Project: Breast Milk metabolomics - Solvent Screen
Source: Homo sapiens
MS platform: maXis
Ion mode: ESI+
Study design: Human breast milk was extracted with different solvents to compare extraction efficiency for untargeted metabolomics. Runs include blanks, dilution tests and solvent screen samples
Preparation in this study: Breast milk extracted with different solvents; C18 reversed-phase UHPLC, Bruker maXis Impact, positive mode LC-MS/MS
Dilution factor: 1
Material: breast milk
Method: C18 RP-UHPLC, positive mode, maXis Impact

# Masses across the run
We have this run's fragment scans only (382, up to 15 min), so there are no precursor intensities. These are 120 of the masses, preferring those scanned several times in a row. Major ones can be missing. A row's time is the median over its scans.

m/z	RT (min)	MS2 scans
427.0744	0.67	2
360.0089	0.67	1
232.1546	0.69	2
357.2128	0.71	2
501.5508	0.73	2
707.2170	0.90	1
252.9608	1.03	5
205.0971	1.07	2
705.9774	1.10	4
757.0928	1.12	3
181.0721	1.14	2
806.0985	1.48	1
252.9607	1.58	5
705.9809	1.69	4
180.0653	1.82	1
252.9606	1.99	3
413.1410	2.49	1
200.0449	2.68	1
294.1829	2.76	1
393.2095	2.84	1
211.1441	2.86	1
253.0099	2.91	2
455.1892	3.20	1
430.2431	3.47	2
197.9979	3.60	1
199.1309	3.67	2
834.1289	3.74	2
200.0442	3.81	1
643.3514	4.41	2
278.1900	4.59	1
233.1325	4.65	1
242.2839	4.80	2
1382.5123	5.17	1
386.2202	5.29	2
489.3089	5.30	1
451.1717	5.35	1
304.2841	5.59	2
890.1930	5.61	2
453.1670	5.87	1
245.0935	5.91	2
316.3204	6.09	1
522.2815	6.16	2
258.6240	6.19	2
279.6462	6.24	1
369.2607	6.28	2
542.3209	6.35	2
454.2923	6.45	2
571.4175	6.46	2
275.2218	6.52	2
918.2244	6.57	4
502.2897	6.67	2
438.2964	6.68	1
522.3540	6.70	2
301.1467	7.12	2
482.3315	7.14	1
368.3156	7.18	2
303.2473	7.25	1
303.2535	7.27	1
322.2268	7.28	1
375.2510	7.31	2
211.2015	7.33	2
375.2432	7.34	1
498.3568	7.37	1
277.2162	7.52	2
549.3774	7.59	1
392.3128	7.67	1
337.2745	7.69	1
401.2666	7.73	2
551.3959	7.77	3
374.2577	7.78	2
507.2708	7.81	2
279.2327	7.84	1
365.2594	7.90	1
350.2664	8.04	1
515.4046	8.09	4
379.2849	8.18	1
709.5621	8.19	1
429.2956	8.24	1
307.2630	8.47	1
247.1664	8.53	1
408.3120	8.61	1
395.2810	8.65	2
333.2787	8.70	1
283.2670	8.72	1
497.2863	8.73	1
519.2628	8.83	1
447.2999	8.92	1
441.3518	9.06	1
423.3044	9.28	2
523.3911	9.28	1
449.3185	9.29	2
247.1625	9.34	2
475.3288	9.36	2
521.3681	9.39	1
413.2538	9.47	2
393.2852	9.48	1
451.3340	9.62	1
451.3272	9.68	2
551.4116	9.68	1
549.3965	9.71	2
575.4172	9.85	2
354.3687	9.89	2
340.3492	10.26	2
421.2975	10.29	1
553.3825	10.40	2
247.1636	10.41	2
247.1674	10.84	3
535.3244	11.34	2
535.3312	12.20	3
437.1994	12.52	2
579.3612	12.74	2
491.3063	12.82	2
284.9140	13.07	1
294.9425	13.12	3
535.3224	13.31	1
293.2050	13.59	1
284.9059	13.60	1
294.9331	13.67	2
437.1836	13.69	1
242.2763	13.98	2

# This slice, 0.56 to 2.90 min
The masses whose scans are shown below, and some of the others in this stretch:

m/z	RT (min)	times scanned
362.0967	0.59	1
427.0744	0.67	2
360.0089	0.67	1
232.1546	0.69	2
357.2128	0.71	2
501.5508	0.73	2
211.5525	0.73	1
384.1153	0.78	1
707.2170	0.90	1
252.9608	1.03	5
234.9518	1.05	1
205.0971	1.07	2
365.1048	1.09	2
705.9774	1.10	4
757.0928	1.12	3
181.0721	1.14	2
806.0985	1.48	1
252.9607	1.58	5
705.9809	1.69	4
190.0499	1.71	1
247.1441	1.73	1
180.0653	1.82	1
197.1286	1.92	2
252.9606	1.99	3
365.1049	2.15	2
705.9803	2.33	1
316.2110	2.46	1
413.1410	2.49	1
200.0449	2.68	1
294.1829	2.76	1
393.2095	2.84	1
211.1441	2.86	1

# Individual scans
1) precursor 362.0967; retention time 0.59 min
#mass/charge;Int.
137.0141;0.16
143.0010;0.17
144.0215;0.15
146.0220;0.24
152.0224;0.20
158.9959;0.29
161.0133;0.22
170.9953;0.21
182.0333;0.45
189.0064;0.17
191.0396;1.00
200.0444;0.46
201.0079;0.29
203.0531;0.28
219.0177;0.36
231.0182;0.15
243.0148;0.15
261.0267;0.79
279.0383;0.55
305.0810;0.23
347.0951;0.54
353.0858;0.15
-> Mass differences fit C6H10O5 to 200.0444, C6H12O6 to 182.0333.

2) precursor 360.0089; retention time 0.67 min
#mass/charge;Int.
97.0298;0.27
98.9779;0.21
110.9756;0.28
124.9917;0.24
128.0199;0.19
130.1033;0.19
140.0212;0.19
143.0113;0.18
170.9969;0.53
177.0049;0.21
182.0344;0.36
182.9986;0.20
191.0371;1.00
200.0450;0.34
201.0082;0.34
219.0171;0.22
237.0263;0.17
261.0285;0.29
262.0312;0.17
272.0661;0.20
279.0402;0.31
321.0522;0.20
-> Mass differences fit H3PO4 to 262.0312. Fragments with one fitting formula: 97.0298 C5H5O2+.

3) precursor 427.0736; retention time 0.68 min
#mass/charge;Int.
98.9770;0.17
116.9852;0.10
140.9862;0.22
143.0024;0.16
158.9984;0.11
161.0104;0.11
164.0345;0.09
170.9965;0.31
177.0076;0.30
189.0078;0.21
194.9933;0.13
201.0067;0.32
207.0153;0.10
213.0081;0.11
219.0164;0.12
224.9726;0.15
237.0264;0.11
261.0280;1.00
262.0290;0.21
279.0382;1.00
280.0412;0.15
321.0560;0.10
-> Tentative formulas, best first: C16H19N4O6S2+, score 0.11.

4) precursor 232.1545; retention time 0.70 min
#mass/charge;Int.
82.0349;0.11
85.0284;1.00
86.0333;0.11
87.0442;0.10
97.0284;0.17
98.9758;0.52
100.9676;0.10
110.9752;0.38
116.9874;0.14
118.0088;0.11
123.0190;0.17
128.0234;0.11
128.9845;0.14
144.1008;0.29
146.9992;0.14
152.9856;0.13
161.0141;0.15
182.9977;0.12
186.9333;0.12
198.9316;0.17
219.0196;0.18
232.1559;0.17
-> Tentative composition C11H22NO4+. Much of the strong signal is not assigned to this ion.

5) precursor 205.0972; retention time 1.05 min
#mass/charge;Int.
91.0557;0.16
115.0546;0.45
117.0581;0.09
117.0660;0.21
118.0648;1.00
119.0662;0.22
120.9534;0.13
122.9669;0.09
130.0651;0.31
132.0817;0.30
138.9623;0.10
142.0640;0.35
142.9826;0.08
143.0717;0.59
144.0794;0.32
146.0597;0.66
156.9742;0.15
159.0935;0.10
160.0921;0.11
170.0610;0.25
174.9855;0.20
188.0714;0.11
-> Tentative: Tryptophan (C11H12N2O2, [M+H]+), NC(Cc1c[nH]c2ccccc12)C(=O)O, or a close isomer. Compound class: Organoheterocyclic compounds > Indoles and derivatives.
Fragment ions: 115.0546 C9H7+ (C2H6N2O2 lost); 117.0660 C4H9N2O2+ (C7H4 lost); 118.0648 C8H8N+ (C3H5NO2 lost); 130.0651 C9H8N+ (C2H5NO2 lost); 132.0817 C9H10N+ (C2H3NO2 lost); 142.0640 C10H8N+ (CH5NO2 lost); 144.0794 C10H10N+ (CH3NO2 lost); 146.0597 C9H8NO+ (C2H5NO lost); 170.0610 C11H8NO+ (H2O + NH3 lost); 188.0714 C11H10NO2+ (NH3 lost)

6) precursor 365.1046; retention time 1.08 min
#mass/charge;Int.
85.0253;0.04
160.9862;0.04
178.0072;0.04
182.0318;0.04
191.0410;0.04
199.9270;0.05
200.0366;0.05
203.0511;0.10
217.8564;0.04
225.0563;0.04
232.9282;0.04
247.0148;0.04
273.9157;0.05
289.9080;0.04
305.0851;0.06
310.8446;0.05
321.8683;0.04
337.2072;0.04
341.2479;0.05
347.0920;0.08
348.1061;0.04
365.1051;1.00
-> Tentative composition C12H22NaO11+.

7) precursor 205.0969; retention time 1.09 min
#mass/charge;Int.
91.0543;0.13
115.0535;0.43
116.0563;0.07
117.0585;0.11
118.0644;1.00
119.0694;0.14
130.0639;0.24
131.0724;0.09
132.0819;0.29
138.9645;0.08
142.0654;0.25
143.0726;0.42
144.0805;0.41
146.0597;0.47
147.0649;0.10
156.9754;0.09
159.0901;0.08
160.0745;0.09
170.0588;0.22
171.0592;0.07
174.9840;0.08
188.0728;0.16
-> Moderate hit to Tryptophan, c12ccccc1[nH]cc2CC(N)C(=O)O; C11H12N2O2 as [M+H]+. The formula is firmer than the structure. Compound class: Organoheterocyclic compounds / Indoles and derivatives.
Fragment ions: 91.0543 C7H7+; 115.0535 C9H7+ (C2H6N2O2 lost); 118.0644 C8H8N+ (C3H5NO2 lost); 130.0639 C9H8N+ (C2H5NO2 lost); 132.0819 C9H10N+ (C2H3NO2 lost); 142.0654 C10H8N+ (CH5NO2 lost); 144.0805 C10H10N+ (CH3NO2 lost); 146.0597 C9H8NO+ (C2H5NO lost); 159.0901 C10H11N2+ (CH2O2 lost); 170.0588 C11H8NO+ (H2O + NH3 lost)

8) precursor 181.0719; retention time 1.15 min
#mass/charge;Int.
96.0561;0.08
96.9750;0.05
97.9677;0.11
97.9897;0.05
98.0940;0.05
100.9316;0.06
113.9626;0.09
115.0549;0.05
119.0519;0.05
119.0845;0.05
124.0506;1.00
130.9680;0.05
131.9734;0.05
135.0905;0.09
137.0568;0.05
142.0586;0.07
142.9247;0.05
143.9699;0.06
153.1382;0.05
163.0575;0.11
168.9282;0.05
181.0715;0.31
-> Tentatively Theophylline, Cn1c(=O)c2[nH]cnc2n(C)c1=O (C7H8N4O2, [M+H]+). (p = 0.58).
Fragment ions: 96.0561 C4H6N3+ (C3H3NO2 lost); 124.0506 C5H6N3O+ (C2H3NO lost); 181.0715 C7H9N4O2+ (precursor)
Possible structures for C7H8N4O2 [M+H]+ (probability): Theophylline, Cn1c(=O)c2[nH]cnc2n(C)c1=O (0.58); 1,9-dimethyl-7H-purine-6,8-dione, Cn1cnc2c([nH]c(=O)n2C)c1=O (0.19); Cn1c2ncnc-2c(O)n(C)c1=O (0.08); none of these (0.15)

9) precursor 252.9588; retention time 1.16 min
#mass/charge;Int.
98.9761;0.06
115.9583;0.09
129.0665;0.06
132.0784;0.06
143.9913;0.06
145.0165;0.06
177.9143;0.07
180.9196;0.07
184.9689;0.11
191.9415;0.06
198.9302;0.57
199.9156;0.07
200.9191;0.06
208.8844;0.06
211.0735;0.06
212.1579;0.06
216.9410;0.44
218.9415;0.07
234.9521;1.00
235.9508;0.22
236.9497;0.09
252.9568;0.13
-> Likely inorganic or metal-containing ion. This scan alone may not settle the call. (p = 0.77)

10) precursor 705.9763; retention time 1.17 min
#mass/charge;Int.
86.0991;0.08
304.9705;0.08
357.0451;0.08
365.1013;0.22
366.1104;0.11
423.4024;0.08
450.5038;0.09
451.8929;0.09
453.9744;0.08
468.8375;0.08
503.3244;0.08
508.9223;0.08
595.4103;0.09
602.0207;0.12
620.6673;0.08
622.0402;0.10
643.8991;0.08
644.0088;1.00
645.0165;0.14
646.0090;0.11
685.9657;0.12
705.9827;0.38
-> Formula C19H22FNO20S2 ([M+K]+), rings plus double bonds: 9. No structure assigned.
Fragment ions: 602.0207 C17H22FKNO17S+; 622.0402 C18H21FNO20S+ (CHKS lost); 643.8991 C16H12FKNO19S2+; 646.0090 C18H22FKNO19S+ (COS lost); 685.9657 C19H21KNO20S2+ (HF lost); 705.9827 C19H22FKNO20S2+ (precursor)

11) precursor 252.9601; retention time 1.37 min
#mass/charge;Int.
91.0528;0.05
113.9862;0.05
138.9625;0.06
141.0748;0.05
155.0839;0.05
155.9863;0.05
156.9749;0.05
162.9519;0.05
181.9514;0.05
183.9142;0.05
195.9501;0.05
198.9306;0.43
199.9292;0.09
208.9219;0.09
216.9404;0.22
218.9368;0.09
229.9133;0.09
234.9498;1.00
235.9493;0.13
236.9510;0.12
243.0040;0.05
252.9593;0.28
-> Likely inorganic or metal-containing ion. This scan alone may not settle the call. (p = 0.76)

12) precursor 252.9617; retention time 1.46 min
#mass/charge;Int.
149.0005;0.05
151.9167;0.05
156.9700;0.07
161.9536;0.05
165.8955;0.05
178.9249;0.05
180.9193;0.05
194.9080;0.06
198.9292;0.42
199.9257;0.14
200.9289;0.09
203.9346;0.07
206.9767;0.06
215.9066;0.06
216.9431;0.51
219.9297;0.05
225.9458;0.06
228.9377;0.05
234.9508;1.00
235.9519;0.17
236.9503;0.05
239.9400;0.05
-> Likely inorganic or metal-containing ion. This scan alone may not settle the call. (p = 0.72)

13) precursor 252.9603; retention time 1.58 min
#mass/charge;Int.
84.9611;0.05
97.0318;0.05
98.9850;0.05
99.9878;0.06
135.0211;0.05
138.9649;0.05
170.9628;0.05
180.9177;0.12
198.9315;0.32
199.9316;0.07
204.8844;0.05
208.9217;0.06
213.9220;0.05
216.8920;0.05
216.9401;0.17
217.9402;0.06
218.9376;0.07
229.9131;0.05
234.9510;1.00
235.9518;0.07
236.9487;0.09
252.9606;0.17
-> Likely inorganic or metal-containing ion. This scan alone may not settle the call. (p = 0.77)

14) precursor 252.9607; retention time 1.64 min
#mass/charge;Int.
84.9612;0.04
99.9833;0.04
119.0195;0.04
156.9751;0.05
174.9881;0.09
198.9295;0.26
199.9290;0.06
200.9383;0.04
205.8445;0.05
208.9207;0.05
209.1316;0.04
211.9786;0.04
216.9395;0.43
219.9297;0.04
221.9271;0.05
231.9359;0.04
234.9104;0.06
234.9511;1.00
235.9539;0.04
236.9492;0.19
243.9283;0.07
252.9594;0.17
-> Likely inorganic or metal-containing ion. This scan alone may not settle the call. (p = 0.78)

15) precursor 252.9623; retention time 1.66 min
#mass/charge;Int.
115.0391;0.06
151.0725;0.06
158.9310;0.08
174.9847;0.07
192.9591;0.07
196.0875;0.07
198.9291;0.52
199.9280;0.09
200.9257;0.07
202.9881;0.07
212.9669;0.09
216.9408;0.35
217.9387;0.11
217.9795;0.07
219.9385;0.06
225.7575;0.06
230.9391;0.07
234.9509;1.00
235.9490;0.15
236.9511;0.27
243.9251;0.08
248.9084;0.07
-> Likely inorganic or metal-containing ion. This scan alone may not settle the call. (p = 0.63)

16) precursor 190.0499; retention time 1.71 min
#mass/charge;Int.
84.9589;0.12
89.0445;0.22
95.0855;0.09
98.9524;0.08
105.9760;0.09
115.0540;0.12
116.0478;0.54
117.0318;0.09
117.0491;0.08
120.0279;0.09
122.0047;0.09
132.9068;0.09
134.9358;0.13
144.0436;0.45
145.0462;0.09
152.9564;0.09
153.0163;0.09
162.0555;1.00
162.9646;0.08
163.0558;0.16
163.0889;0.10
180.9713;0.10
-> Likely formula C10H7NO3 ([M+H]+, ion C10H8NO3+). (p = 0.89).
Fragment ions: 115.0540 C9H7+ (CHNO3 lost); 116.0478 C8H6N+ (C2H2O3 lost); 117.0318 C8H5O+ (C2H3NO2 lost); 144.0436 C9H6NO+ (CH2O2 lost); 162.0555 C9H8NO2+ (CO lost)

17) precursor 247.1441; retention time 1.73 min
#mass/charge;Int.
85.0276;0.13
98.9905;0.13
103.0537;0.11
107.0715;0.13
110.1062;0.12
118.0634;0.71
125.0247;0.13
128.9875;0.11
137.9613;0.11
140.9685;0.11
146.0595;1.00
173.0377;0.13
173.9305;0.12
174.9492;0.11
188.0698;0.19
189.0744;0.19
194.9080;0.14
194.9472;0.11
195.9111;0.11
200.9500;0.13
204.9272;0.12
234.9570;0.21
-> Tentative composition C14H19N2O2+. Much of the strong signal is not assigned to this ion.

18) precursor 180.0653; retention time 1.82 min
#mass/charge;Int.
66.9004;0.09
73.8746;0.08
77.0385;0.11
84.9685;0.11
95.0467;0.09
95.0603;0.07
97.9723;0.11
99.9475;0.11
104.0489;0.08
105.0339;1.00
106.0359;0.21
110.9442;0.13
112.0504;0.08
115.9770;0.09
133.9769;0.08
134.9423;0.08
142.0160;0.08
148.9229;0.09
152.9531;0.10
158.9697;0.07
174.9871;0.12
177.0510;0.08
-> Ion formula C9H10NO3+; adduct and structure open. (p = 0.99).
Fragment ions: 77.0385 C6H5+; 104.0489 C7H6N+ (C2H4O3 lost); 105.0339 C7H5O+ (C2H5NO2 lost)

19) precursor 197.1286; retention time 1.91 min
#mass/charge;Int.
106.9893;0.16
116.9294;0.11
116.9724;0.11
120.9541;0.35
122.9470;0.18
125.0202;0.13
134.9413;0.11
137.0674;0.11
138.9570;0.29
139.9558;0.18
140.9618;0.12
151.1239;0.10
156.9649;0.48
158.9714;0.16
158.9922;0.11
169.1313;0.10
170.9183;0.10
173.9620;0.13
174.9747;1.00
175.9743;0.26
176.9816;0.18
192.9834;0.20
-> Fragments with one fitting formula: 151.1239 C9H15N2+.

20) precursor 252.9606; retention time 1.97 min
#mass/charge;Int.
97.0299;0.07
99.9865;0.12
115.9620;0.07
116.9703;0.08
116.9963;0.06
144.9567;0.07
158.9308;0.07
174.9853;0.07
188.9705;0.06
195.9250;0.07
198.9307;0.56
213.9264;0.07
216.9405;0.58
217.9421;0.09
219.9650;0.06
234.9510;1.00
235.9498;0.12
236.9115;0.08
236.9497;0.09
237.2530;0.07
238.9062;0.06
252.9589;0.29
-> Likely inorganic or metal-containing ion. This scan alone may not settle the call. (p = 0.71)

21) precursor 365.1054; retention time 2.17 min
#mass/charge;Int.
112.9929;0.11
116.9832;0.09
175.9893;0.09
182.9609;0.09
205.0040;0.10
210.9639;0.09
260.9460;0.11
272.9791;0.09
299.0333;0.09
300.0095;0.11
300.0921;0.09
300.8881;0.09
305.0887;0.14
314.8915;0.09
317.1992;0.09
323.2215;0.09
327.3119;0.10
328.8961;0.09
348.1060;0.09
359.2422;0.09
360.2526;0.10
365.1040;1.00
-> Tentative composition C12H22NaO11+.

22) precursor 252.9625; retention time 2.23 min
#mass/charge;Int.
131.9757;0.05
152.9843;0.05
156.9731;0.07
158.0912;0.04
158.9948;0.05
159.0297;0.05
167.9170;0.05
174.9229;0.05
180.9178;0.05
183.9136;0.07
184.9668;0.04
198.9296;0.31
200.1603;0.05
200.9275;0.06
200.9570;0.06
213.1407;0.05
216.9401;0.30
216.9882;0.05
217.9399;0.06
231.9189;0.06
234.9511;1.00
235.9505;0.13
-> Likely inorganic or metal-containing ion. This scan alone may not settle the call. (p = 0.64)

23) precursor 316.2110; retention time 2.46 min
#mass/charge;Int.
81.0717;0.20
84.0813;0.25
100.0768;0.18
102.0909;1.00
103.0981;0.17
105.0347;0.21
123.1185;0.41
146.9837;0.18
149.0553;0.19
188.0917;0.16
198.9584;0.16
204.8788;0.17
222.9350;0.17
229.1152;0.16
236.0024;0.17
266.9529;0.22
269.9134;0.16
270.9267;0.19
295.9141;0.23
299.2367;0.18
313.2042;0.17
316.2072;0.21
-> Fragments with one fitting formula: 103.0981 C3H11N4+, 100.0768 C5H10NO+, 84.0813 C5H10N+.

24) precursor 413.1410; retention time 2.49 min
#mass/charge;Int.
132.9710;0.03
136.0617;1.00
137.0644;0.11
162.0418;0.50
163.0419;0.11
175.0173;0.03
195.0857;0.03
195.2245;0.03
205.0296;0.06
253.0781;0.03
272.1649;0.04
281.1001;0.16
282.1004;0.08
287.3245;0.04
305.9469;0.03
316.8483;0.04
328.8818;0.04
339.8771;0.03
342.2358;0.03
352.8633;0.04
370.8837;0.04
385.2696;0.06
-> Likely N6-Threonylcarbamoyladenosine, CC(O)C(NC(=O)Nc1ncnc2c1ncn2C1OC(CO)C(O)C1O)C(=O)O (C15H20N6O8, [M+H]+). (p = 0.74). Class: Purine nucleosides.
Fragment ions: 162.0418 C6H4N5O+; 281.1001 C10H13N6O4+; 282.1004 C14H12N5O2+
Possible structures for C15H20N6O8 [M+H]+ (probability): N6-Threonylcarbamoyladenosine, CC(O)C(NC(=O)Nc1ncnc2c1ncn2C1OC(CO)C(O)C1O)C(=O)O (0.74); none of these (0.26)

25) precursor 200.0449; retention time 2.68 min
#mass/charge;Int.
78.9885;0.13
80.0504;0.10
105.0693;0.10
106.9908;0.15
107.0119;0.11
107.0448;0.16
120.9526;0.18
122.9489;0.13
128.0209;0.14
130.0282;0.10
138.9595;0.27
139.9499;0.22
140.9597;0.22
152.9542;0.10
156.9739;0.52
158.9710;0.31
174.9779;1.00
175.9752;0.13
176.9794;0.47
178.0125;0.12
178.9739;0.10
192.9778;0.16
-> Fragments with one fitting formula: 80.0504 C5H6N+.

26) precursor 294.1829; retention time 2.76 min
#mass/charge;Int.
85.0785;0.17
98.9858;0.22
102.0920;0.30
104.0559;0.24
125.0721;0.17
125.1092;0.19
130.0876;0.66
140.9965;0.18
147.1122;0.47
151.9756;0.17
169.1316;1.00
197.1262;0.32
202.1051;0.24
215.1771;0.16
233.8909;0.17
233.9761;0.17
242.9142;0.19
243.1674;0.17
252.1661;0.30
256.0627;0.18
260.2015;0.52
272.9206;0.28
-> Fragments with one fitting formula: 130.0876 C6H12NO2+, 125.0721 C6H9N2O+.

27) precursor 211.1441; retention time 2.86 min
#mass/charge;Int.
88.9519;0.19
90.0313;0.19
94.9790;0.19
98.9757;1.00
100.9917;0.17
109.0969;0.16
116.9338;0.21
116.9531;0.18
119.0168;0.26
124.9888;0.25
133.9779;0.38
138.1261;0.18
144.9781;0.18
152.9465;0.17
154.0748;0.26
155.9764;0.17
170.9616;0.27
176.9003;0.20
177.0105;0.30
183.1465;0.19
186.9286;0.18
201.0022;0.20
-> Tentative composition C11H19N2O2+. Much of the strong signal is not assigned to this ion.

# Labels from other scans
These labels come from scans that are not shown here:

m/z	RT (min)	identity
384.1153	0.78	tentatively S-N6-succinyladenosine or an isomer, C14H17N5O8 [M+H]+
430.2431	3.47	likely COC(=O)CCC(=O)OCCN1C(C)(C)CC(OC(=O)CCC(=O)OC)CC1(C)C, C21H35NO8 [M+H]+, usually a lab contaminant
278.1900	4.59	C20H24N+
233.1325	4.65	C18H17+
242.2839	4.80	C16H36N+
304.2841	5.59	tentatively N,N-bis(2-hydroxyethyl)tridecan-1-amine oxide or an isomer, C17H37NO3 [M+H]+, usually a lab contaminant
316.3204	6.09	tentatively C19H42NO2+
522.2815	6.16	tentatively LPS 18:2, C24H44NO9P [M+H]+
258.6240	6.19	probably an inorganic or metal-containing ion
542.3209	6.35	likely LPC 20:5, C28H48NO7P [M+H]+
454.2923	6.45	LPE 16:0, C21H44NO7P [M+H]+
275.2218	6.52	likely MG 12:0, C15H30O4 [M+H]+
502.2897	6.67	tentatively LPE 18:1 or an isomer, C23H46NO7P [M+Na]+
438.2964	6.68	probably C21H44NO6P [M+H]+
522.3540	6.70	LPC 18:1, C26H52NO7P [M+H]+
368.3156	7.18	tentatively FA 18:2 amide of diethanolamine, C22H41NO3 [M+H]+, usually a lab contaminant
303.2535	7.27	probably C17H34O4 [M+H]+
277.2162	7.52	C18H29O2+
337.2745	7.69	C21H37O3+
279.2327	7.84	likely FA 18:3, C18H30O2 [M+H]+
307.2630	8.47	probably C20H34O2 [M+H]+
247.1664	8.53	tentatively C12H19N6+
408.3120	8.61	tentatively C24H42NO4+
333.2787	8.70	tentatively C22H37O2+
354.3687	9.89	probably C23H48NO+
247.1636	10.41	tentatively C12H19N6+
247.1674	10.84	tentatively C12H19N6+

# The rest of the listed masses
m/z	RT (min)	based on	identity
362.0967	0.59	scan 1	unknown
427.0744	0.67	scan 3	unknown
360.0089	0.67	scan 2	unknown
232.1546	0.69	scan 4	tentatively C11H22NO4+ (the spectrum may be mixed)
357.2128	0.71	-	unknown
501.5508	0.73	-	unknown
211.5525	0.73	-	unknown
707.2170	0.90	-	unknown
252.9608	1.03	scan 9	probably an inorganic or metal-containing ion
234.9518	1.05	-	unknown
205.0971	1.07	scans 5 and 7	tentatively Tryptophan or an isomer, C11H12N2O2 [M+H]+
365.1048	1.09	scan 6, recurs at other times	tentatively C12H22NaO11+ (perhaps background, or a peak's tail)
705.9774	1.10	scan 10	probably C19H22FNO20S2 [M+K]+
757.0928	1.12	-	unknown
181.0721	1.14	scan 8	tentatively Theophylline, C7H8N4O2 [M+H]+
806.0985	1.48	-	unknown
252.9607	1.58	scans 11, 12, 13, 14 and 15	probably an inorganic or metal-containing ion
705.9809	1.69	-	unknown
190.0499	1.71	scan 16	probably C10H7NO3 [M+H]+
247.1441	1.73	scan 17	tentatively C14H19N2O2+ (the spectrum may be mixed)
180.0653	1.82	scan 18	C9H10NO3+
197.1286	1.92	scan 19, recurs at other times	unknown (perhaps background, or a peak's tail)
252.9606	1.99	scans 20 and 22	probably an inorganic or metal-containing ion
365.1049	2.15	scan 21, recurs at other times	tentatively C12H22NaO11+ (perhaps background, or a peak's tail)
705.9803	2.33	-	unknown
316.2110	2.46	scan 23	unknown
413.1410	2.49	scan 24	likely N6-Threonylcarbamoyladenosine, C15H20N6O8 [M+H]+
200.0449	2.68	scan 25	unknown
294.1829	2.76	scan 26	unknown
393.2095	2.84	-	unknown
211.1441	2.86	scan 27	tentatively C11H19N2O2+ (the spectrum may be mixed)
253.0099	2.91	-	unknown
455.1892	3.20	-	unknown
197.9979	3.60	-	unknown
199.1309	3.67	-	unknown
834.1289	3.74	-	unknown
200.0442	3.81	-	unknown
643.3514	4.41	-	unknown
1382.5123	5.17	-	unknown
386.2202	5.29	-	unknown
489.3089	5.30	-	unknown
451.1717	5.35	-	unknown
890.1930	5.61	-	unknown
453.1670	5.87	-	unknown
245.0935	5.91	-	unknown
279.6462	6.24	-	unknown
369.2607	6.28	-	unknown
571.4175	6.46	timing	probably [2M+Na]+ of the molecule that gives 275.2218 (likely MG 12:0)
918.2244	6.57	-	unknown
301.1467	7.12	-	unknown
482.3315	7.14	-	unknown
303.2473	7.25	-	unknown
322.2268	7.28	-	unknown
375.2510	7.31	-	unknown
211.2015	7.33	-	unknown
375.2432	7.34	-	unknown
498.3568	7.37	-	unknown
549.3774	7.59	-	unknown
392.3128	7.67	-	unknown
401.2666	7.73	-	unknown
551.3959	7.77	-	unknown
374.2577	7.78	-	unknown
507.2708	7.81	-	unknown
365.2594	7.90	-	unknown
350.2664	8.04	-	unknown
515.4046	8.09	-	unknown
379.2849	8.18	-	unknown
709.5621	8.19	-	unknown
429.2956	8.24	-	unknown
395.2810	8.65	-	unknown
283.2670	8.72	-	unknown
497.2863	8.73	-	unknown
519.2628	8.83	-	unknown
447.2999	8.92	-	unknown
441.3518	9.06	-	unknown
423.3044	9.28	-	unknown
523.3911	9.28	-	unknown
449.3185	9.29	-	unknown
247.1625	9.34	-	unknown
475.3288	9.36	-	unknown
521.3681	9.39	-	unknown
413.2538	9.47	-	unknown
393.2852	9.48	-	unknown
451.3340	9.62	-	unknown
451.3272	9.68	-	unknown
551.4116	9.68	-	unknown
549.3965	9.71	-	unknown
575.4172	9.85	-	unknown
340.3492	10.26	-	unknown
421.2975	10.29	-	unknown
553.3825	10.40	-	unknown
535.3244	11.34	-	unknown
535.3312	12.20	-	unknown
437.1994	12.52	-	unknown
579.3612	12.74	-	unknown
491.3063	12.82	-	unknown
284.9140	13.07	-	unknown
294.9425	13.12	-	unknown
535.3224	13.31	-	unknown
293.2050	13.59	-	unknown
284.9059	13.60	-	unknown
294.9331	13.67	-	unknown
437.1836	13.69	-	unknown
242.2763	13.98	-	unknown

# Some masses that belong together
- At 6.52 min, 2 masses probably come from one molecule, likely MG 12:0 (C15H30O4): 275.2218 [M+H]+ and 571.4175 [2M+Na]+.